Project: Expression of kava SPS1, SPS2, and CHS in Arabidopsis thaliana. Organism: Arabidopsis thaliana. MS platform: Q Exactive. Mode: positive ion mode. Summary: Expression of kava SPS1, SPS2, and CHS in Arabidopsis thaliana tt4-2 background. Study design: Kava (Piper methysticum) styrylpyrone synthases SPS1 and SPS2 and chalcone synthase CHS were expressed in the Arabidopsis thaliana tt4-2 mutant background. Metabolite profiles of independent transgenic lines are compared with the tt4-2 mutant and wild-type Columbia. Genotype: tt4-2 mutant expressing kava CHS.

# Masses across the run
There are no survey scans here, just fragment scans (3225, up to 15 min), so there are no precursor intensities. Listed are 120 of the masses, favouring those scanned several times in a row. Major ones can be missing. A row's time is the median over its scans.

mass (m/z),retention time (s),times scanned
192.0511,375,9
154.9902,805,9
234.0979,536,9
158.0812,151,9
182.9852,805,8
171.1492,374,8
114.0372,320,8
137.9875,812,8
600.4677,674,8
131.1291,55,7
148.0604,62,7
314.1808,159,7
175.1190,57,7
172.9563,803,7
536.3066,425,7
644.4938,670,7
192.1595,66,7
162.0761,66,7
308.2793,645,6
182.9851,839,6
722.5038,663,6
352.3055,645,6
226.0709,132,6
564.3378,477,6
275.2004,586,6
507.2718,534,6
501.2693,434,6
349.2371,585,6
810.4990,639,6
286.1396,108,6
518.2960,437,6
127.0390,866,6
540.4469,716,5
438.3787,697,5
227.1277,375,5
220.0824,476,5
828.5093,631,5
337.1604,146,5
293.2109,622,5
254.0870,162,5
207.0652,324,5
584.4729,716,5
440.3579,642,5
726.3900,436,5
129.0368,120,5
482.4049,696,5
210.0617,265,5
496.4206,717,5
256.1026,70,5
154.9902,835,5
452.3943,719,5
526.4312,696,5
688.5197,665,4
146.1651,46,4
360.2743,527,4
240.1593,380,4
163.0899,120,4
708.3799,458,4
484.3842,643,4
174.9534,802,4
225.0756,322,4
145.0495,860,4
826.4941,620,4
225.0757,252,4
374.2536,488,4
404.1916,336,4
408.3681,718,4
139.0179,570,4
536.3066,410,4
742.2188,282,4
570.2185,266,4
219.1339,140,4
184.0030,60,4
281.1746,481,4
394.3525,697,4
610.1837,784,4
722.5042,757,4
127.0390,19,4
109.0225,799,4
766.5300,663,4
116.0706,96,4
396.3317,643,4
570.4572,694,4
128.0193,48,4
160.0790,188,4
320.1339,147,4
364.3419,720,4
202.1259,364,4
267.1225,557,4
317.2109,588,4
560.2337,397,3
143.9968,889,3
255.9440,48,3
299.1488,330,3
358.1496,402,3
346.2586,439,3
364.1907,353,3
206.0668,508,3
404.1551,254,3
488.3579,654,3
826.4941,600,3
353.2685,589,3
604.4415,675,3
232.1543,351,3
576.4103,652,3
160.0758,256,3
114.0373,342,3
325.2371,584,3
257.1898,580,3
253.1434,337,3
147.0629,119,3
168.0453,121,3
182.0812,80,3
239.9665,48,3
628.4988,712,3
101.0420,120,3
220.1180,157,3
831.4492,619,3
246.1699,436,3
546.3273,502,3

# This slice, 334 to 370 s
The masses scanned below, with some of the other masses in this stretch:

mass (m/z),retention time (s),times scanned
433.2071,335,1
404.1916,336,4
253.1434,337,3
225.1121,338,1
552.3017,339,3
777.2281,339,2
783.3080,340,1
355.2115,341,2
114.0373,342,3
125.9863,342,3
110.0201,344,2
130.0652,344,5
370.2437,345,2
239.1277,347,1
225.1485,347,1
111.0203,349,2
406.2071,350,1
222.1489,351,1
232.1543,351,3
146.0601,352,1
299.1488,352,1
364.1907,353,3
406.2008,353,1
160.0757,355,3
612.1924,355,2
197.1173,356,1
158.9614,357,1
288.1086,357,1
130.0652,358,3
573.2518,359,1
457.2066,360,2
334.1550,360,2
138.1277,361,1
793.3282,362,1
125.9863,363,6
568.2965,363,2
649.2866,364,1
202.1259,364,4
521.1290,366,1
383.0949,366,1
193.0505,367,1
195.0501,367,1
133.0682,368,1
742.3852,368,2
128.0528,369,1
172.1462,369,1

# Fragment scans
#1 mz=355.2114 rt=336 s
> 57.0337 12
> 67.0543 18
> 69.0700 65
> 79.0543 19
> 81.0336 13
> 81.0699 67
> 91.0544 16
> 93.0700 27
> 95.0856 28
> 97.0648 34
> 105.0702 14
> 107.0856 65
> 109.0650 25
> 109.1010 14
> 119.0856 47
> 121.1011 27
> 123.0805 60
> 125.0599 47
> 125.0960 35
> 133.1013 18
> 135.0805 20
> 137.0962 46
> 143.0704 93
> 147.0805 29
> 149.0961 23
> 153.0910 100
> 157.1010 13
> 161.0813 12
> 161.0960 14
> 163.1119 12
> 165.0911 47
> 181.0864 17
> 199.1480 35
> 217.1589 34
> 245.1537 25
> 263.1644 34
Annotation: Composition C19H31O6+; not identified further.
Annotated peaks:
- 263.1644 C16H23O3+
- 245.1537 C16H21O2+
- 217.1589 C15H21O+
- 181.0864 C10H13O3+
- 165.0911 C10H13O2+
- 163.1119 C11H15O+
- 161.0960 C11H13O+
- 161.0813 C7H13O4+
- 157.1010 C12H13+
- 153.0910 C9H13O2+
- 149.0961 C10H13O+
- 147.0805 C10H11O+
- 143.0704 C7H11O3+
- 137.0962 C9H13O+
- 135.0805 C9H11O+
- 133.1013 C10H13+
- 125.0960 C8H13O+
- 125.0599 C7H9O2+
- 123.0805 C8H11O+
- 121.1011 C9H13+
- 119.0856 C9H11+
- 109.1010 C8H13+
- 109.0650 C7H9O+
- 107.0856 C8H11+
- 105.0702 C8H9+
- 97.0648 C6H9O+
- 95.0856 C7H11+
- 93.0700 C7H9+
- 91.0544 C7H7+
- 81.0699 C6H9+
- 81.0336 C5H5O+
- 79.0543 C6H7+
- 69.0700 C5H9+
- 67.0543 C5H7+
- 57.0337 C3H5O+

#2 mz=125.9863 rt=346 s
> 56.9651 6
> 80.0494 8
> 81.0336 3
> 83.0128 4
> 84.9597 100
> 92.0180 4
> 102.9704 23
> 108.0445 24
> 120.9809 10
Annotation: Reads as calcium adduct ion (CaC3H4NO2+).

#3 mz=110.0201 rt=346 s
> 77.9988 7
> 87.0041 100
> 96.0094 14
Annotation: Likely inorganic or metal-containing ion.

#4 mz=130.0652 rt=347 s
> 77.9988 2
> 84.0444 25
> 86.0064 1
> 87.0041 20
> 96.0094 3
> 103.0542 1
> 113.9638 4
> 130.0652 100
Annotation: Ion formula probably C9H8N+.

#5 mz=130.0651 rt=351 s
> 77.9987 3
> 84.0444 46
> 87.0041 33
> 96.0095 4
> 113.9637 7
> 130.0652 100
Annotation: Composition C9H8N+; not identified further. May be an in-source fragment.

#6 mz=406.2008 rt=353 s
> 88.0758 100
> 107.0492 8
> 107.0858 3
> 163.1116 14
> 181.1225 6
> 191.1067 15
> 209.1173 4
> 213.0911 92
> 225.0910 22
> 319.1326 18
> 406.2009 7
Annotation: C25H28NO4+; most likely C25H27NO4 as [M+H]+. No structure assigned.
Annotated peaks:
- 406.2009 C25H28NO4+ (precursor)
- 319.1326 C21H19O3+
- 225.0910 C15H13O2+
- 213.0911 C14H13O2+
- 209.1173 C12H17O3+
- 191.1067 C12H15O2+
- 181.1225 C11H17O2+
- 163.1116 C11H15O+
- 107.0492 C7H7O+
- 88.0758 C4H10NO+

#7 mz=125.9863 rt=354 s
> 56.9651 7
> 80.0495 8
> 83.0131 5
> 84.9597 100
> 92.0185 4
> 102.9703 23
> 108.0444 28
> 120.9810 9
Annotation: Reads as calcium adduct ion (CaC3H4NO2+).

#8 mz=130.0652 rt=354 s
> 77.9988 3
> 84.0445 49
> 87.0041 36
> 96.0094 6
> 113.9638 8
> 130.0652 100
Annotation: Composition C9H8N+; not identified further. May be an in-source fragment.

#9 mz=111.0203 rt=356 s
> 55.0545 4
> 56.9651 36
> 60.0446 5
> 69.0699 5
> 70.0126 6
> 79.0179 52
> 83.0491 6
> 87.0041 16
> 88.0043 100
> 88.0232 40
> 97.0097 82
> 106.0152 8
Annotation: No formula scored well. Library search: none.

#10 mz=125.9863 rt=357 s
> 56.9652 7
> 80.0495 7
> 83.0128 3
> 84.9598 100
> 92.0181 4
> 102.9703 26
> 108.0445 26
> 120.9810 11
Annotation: Reads as calcium adduct ion (CaC3H4NO2+).

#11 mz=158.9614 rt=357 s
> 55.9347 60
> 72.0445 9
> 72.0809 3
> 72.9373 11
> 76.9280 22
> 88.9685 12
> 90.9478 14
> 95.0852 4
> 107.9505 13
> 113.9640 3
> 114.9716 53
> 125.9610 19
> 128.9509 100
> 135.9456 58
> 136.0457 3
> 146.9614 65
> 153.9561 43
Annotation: Likely salt cluster ion.

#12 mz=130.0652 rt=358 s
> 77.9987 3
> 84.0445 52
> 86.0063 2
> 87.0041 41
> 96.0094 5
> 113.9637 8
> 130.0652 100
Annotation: Composition C9H8N+; not identified further. May be an in-source fragment.

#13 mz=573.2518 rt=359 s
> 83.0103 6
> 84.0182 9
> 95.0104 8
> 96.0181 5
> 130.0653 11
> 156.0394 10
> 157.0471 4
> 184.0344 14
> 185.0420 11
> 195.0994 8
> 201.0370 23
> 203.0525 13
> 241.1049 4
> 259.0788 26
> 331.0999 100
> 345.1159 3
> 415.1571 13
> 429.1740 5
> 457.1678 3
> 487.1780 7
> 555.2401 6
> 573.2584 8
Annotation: C25H42NaO13+; most likely C25H42O13 as [M+Na]+. No structure assigned.
Annotated peaks:
- 573.2584 C25H42NaO13+ (precursor)
- 555.2401 C25H40NaO12+
- 487.1780 C20H32NaO12+
- 429.1740 C18H30NaO10+
- 415.1571 C17H28NaO10+
- 331.0999 C12H20NaO9+
- 259.0788 C9H16NaO7+
- 241.1049 C10H18NaO5+
- 203.0525 C6H12NaO6+
- 201.0370 C6H10NaO6+
- 195.0994 C9H16NaO3+
- 185.0420 C6H10NaO5+
- 95.0104 C3H4NaO2+
- 83.0103 C2H4NaO2+

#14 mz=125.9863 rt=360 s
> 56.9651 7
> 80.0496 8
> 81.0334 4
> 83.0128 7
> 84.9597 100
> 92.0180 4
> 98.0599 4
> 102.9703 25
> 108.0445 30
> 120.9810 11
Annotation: Reads as calcium adduct ion (CaC3H4NO2+).

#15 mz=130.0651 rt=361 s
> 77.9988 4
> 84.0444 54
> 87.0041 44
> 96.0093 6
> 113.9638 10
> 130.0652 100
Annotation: Composition C9H8N+; not identified further. May be an in-source fragment.

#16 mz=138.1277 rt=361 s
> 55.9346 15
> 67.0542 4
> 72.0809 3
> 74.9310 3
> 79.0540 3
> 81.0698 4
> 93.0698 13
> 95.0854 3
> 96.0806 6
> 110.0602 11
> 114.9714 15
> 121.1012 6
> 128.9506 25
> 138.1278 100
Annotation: Composition C9H16N+; not identified further. May be an in-source fragment.

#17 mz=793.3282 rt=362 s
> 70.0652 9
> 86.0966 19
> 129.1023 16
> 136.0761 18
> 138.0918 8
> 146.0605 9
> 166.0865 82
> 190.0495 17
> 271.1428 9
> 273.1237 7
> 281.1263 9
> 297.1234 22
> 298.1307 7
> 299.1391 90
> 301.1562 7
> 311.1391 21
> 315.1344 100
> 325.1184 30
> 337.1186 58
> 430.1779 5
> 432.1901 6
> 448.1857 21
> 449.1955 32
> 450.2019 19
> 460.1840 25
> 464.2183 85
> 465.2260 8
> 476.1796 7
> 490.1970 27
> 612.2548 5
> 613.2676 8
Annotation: Tentatively Bn-NCC-2, C=CC1=C(C)C(Cc2[nH]c(C3c4[nH]c(Cc5[nH]c(C=O)c(C)c5CCOC5OC(CO)C(O)C(O)C5O)c(C)c4C(=O)C3C(=O)O)c(CCC(=O)O)c2C)NC1=O or a related isomer (C40H48N4O13, [M+H]+). Likely class: Tetrapyrroles and derivatives.
Structure candidates for C40H48N4O13 [M+H]+, most likely first:
- Bn-NCC-2, C=CC1=C(C)C(Cc2[nH]c(C3c4[nH]c(Cc5[nH]c(C=O)c(C)c5CCOC5OC(CO)C(O)C(O)C5O)c(C)c4C(=O)C3C(=O)O)c(CCC(=O)O)c2C)NC1=O, p=25%
- not listed, p=75%
Annotated peaks:
- 612.2548 C31H38N3O10+
- 490.1970 C27H28N3O6+
- 464.2183 C26H30N3O5+
- 460.1840 C23H28N2O8+•
- 450.2019 C25H28N3O5+
- 449.1955 C27H29O6+
- 448.1857 C25H26N3O5+
- 337.1186 C19H17N2O4+
- 325.1184 C18H17N2O4+
- 315.1344 C17H19N2O4+
- 311.1391 C18H19N2O3+
- 299.1391 C17H19N2O3+
- 297.1234 C17H17N2O3+
- 273.1237 C15H17N2O3+
- 190.0495 C10H8NO3+
- 166.0865 C9H12NO2+
- 146.0605 C9H8NO+
- 138.0918 C8H12NO+
- 136.0761 C8H10NO+
- 129.1023 C6H13N2O+
- 86.0966 C5H12N+
- 70.0652 C4H8N+

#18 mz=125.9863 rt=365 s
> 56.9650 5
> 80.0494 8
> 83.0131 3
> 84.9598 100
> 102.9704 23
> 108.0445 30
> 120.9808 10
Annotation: Reads as calcium adduct ion (CaC3H4NO2+).

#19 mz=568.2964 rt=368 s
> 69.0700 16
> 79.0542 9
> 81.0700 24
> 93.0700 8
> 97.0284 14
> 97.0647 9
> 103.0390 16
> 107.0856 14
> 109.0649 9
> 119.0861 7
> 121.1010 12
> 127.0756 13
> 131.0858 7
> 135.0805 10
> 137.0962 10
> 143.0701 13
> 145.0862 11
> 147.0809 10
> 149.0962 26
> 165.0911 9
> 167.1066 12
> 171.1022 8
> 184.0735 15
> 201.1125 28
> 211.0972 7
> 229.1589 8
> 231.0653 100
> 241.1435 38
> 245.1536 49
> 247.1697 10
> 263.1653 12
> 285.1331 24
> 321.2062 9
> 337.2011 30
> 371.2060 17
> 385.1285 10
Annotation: Appears at about the same time as scan 13, and together they fit one molecule, C25H42O13, as [M+Na]+ there and [M+NH4]+ here. So this ion is probably C25H46NO13+.
Annotated peaks:
- 371.2060 C19H31O7+
- 285.1331 C14H21O6+
- 263.1653 C16H23O3+
- 247.1697 C16H23O2+
- 245.1536 C16H21O2+
- 241.1435 C13H21O4+
- 231.0653 C13H11O4+
- 229.1589 C16H21O+
- 211.0972 C11H15O4+
- 201.1125 C10H17O4+
- 171.1022 C9H15O3+
- 167.1066 C10H15O2+
- 165.0911 C10H13O2+
- 149.0962 C10H13O+
- 147.0809 C10H11O+
- 145.0862 C7H13O3+
- 143.0701 C7H11O3+
- 137.0962 C9H13O+
- 135.0805 C9H11O+
- 131.0858 C10H11+
- 127.0756 C7H11O2+
- 121.1010 C9H13+
- 119.0861 C9H11+
- 109.0649 C7H9O+
- 107.0856 C8H11+
- 103.0390 C4H7O3+
- 97.0647 C6H9O+
- 97.0284 C5H5O2+
- 93.0700 C7H9+
- 81.0700 C6H9+
- 79.0542 C6H7+
- 69.0700 C5H9+

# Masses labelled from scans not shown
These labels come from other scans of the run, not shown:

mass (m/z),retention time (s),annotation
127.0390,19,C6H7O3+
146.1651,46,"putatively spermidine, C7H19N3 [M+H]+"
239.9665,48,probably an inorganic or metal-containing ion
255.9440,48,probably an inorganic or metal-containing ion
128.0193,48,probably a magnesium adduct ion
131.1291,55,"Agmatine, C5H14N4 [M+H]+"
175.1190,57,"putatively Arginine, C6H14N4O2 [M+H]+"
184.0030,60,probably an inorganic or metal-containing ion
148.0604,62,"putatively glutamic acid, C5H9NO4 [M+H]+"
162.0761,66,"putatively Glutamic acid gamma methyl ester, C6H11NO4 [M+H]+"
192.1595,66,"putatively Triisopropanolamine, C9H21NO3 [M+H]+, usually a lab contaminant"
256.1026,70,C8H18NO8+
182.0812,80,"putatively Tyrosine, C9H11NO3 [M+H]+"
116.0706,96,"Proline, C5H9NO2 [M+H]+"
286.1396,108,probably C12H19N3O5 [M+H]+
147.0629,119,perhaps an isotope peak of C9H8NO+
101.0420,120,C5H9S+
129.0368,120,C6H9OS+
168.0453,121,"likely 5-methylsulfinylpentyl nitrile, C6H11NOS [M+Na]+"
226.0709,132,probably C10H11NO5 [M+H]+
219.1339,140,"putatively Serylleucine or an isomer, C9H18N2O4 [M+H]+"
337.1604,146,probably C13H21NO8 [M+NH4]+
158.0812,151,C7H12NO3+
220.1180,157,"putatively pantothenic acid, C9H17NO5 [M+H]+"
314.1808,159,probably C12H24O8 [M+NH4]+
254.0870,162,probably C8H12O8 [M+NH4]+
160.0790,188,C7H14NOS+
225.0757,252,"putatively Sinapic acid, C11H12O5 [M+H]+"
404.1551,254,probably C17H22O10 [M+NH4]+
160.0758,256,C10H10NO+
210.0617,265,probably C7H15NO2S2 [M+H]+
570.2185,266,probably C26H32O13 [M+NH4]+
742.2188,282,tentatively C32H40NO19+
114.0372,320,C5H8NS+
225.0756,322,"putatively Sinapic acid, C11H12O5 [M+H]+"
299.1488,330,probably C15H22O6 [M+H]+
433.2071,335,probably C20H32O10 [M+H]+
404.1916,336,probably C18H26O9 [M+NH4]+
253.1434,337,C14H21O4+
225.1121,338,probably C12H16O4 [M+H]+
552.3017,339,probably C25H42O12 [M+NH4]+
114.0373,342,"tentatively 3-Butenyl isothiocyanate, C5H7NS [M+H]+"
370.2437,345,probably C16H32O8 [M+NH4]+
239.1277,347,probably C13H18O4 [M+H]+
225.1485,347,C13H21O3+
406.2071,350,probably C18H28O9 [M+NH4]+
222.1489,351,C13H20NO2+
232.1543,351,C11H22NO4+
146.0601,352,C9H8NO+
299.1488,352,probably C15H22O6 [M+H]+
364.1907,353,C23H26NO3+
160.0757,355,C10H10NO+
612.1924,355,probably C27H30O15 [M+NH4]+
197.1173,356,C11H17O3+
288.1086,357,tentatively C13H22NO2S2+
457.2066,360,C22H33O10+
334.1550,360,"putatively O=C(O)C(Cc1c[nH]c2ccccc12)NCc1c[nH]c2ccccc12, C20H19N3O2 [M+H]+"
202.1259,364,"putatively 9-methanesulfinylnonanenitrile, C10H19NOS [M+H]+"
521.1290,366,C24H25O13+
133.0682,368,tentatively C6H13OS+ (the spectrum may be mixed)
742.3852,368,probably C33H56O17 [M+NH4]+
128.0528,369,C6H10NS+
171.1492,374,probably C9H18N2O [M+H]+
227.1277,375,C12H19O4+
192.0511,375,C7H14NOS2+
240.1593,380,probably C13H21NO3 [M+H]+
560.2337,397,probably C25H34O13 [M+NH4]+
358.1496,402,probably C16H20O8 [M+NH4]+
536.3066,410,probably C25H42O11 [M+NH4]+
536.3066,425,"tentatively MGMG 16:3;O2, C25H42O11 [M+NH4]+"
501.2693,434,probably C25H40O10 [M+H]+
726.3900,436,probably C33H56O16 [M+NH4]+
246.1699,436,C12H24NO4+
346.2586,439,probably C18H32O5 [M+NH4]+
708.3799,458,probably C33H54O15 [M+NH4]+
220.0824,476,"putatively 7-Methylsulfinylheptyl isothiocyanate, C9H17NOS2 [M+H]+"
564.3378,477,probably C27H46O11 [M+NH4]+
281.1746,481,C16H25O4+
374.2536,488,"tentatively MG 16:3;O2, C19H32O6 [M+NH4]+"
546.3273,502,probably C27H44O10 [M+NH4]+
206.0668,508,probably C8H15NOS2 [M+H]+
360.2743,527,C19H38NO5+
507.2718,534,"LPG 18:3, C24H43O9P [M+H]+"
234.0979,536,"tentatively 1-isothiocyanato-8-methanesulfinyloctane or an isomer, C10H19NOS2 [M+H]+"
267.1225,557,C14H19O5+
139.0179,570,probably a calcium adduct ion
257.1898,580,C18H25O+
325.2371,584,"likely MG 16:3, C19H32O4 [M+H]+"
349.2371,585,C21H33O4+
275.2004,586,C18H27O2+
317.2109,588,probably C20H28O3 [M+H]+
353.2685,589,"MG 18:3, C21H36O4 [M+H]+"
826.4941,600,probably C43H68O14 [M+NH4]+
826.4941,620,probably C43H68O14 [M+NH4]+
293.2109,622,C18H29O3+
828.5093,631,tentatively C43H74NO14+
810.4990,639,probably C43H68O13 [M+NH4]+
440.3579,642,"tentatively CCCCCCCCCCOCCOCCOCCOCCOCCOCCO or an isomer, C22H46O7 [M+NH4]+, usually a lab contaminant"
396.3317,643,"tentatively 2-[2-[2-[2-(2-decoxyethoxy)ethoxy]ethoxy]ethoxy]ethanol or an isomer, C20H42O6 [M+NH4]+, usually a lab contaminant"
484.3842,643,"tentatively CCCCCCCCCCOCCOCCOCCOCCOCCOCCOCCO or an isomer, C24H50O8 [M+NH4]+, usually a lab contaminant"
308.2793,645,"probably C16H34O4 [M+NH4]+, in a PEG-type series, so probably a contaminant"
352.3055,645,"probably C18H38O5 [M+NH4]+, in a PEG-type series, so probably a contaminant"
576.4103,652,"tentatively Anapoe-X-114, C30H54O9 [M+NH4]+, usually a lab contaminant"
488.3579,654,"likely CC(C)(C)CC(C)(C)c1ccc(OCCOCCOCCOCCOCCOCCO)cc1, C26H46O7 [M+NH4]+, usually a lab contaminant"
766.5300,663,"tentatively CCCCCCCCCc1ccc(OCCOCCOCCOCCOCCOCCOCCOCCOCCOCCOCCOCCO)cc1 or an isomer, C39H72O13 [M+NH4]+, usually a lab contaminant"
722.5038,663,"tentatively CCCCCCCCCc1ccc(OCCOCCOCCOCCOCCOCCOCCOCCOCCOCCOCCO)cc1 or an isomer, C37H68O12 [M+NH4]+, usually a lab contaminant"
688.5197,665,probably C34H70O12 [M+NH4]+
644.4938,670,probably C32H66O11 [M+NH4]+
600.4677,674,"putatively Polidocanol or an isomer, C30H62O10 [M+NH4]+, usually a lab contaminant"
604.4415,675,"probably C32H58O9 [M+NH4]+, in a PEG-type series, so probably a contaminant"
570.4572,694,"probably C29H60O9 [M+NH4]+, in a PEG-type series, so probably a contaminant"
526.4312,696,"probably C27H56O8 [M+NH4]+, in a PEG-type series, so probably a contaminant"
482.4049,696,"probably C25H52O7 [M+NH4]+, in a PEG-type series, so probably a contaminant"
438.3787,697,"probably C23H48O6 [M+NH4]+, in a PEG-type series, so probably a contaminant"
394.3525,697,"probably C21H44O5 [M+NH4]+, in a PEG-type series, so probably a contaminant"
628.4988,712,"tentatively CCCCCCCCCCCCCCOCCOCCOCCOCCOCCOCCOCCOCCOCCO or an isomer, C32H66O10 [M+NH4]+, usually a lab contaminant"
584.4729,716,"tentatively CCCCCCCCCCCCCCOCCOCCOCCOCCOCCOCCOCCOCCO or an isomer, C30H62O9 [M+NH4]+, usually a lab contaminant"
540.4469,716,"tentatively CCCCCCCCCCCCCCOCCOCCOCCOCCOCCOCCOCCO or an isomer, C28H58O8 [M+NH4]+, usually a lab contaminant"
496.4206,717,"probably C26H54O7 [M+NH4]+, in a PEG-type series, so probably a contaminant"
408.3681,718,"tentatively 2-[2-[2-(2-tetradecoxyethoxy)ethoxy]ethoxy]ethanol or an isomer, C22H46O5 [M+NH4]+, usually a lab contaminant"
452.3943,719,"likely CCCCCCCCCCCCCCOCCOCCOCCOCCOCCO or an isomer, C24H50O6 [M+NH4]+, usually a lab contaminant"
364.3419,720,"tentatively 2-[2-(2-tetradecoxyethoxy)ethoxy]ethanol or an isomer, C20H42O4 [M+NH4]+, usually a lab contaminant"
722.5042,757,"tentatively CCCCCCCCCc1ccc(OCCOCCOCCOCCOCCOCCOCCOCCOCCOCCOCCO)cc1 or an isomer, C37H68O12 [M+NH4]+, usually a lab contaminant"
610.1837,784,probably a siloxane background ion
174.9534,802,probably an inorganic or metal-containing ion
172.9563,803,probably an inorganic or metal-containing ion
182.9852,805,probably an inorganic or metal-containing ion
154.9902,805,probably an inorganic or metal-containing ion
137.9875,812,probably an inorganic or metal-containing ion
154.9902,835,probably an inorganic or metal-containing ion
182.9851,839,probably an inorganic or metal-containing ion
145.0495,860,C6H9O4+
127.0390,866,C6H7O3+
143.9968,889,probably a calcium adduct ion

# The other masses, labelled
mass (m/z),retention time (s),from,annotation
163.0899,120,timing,probably [M+NH4]+ of the molecule that gives 168.0453 (likely 5-methylsulfinylpentyl nitrile)
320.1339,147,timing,probably [M+H]+ of the molecule that gives 337.1604 (C13H21NO8)
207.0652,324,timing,probably [M+H-H2O]+ of the molecule that gives 225.0756 (putatively Sinapic acid)
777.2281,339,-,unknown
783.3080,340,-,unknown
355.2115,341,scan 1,C19H31O6+
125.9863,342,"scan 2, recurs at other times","probably a calcium adduct ion (perhaps background, or a peak's tail)"
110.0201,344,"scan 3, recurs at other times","probably an inorganic or metal-containing ion (perhaps background, or a peak's tail)"
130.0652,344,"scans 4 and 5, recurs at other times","tentatively C9H8N+ (perhaps background, or a peak's tail)"
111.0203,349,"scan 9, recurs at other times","unknown (perhaps background, or a peak's tail)"
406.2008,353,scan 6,probably C25H27NO4 [M+H]+
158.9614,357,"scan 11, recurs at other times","probably a salt cluster ion (perhaps background, or a peak's tail)"
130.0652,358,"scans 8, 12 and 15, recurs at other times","probably C9H8N+ (perhaps background, or a peak's tail)"
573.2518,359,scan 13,probably C25H42O13 [M+Na]+
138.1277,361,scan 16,probably C9H16N+
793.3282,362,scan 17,"tentatively Bn-NCC-2 or an isomer, C40H48N4O13 [M+H]+"
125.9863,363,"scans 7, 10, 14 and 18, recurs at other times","probably a calcium adduct ion (perhaps background, or a peak's tail)"
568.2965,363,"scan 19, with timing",probably [M+NH4]+ of the molecule that gives 573.2518 (C25H42O13)
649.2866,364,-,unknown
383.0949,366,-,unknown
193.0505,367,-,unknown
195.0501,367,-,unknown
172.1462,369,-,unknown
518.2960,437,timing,probably [M+NH4]+ of the molecule that gives 501.2693 (C25H40O10)
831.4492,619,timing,probably [M+Na]+ of the molecule that gives 826.4941 (C43H68O14)
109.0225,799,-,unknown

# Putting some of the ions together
- At 121 s, 2 masses probably come from one molecule, likely 5-methylsulfinylpentyl nitrile (C6H11NOS): 168.0453 [M+Na]+ and 163.0899 [M+NH4]+.
- At 146 s, 2 masses probably come from one molecule, C13H21NO8: 337.1604 [M+NH4]+ and 320.1339 [M+H]+.
- At 322 s, 2 masses probably come from one molecule, putatively Sinapic acid (C11H12O5): 225.0756 [M+H]+ and 207.0652 [M+H-H2O]+.
- At 359 s, 2 masses probably come from one molecule, C25H42O13: 573.2518 [M+Na]+ and 568.2965 [M+NH4]+.
- At 434 s, 2 masses probably come from one molecule, C25H40O10: 501.2693 [M+H]+ and 518.2960 [M+NH4]+.
- At 620 s, 2 masses probably come from one molecule, C43H68O14: 826.4941 [M+NH4]+ and 831.4492 [M+Na]+.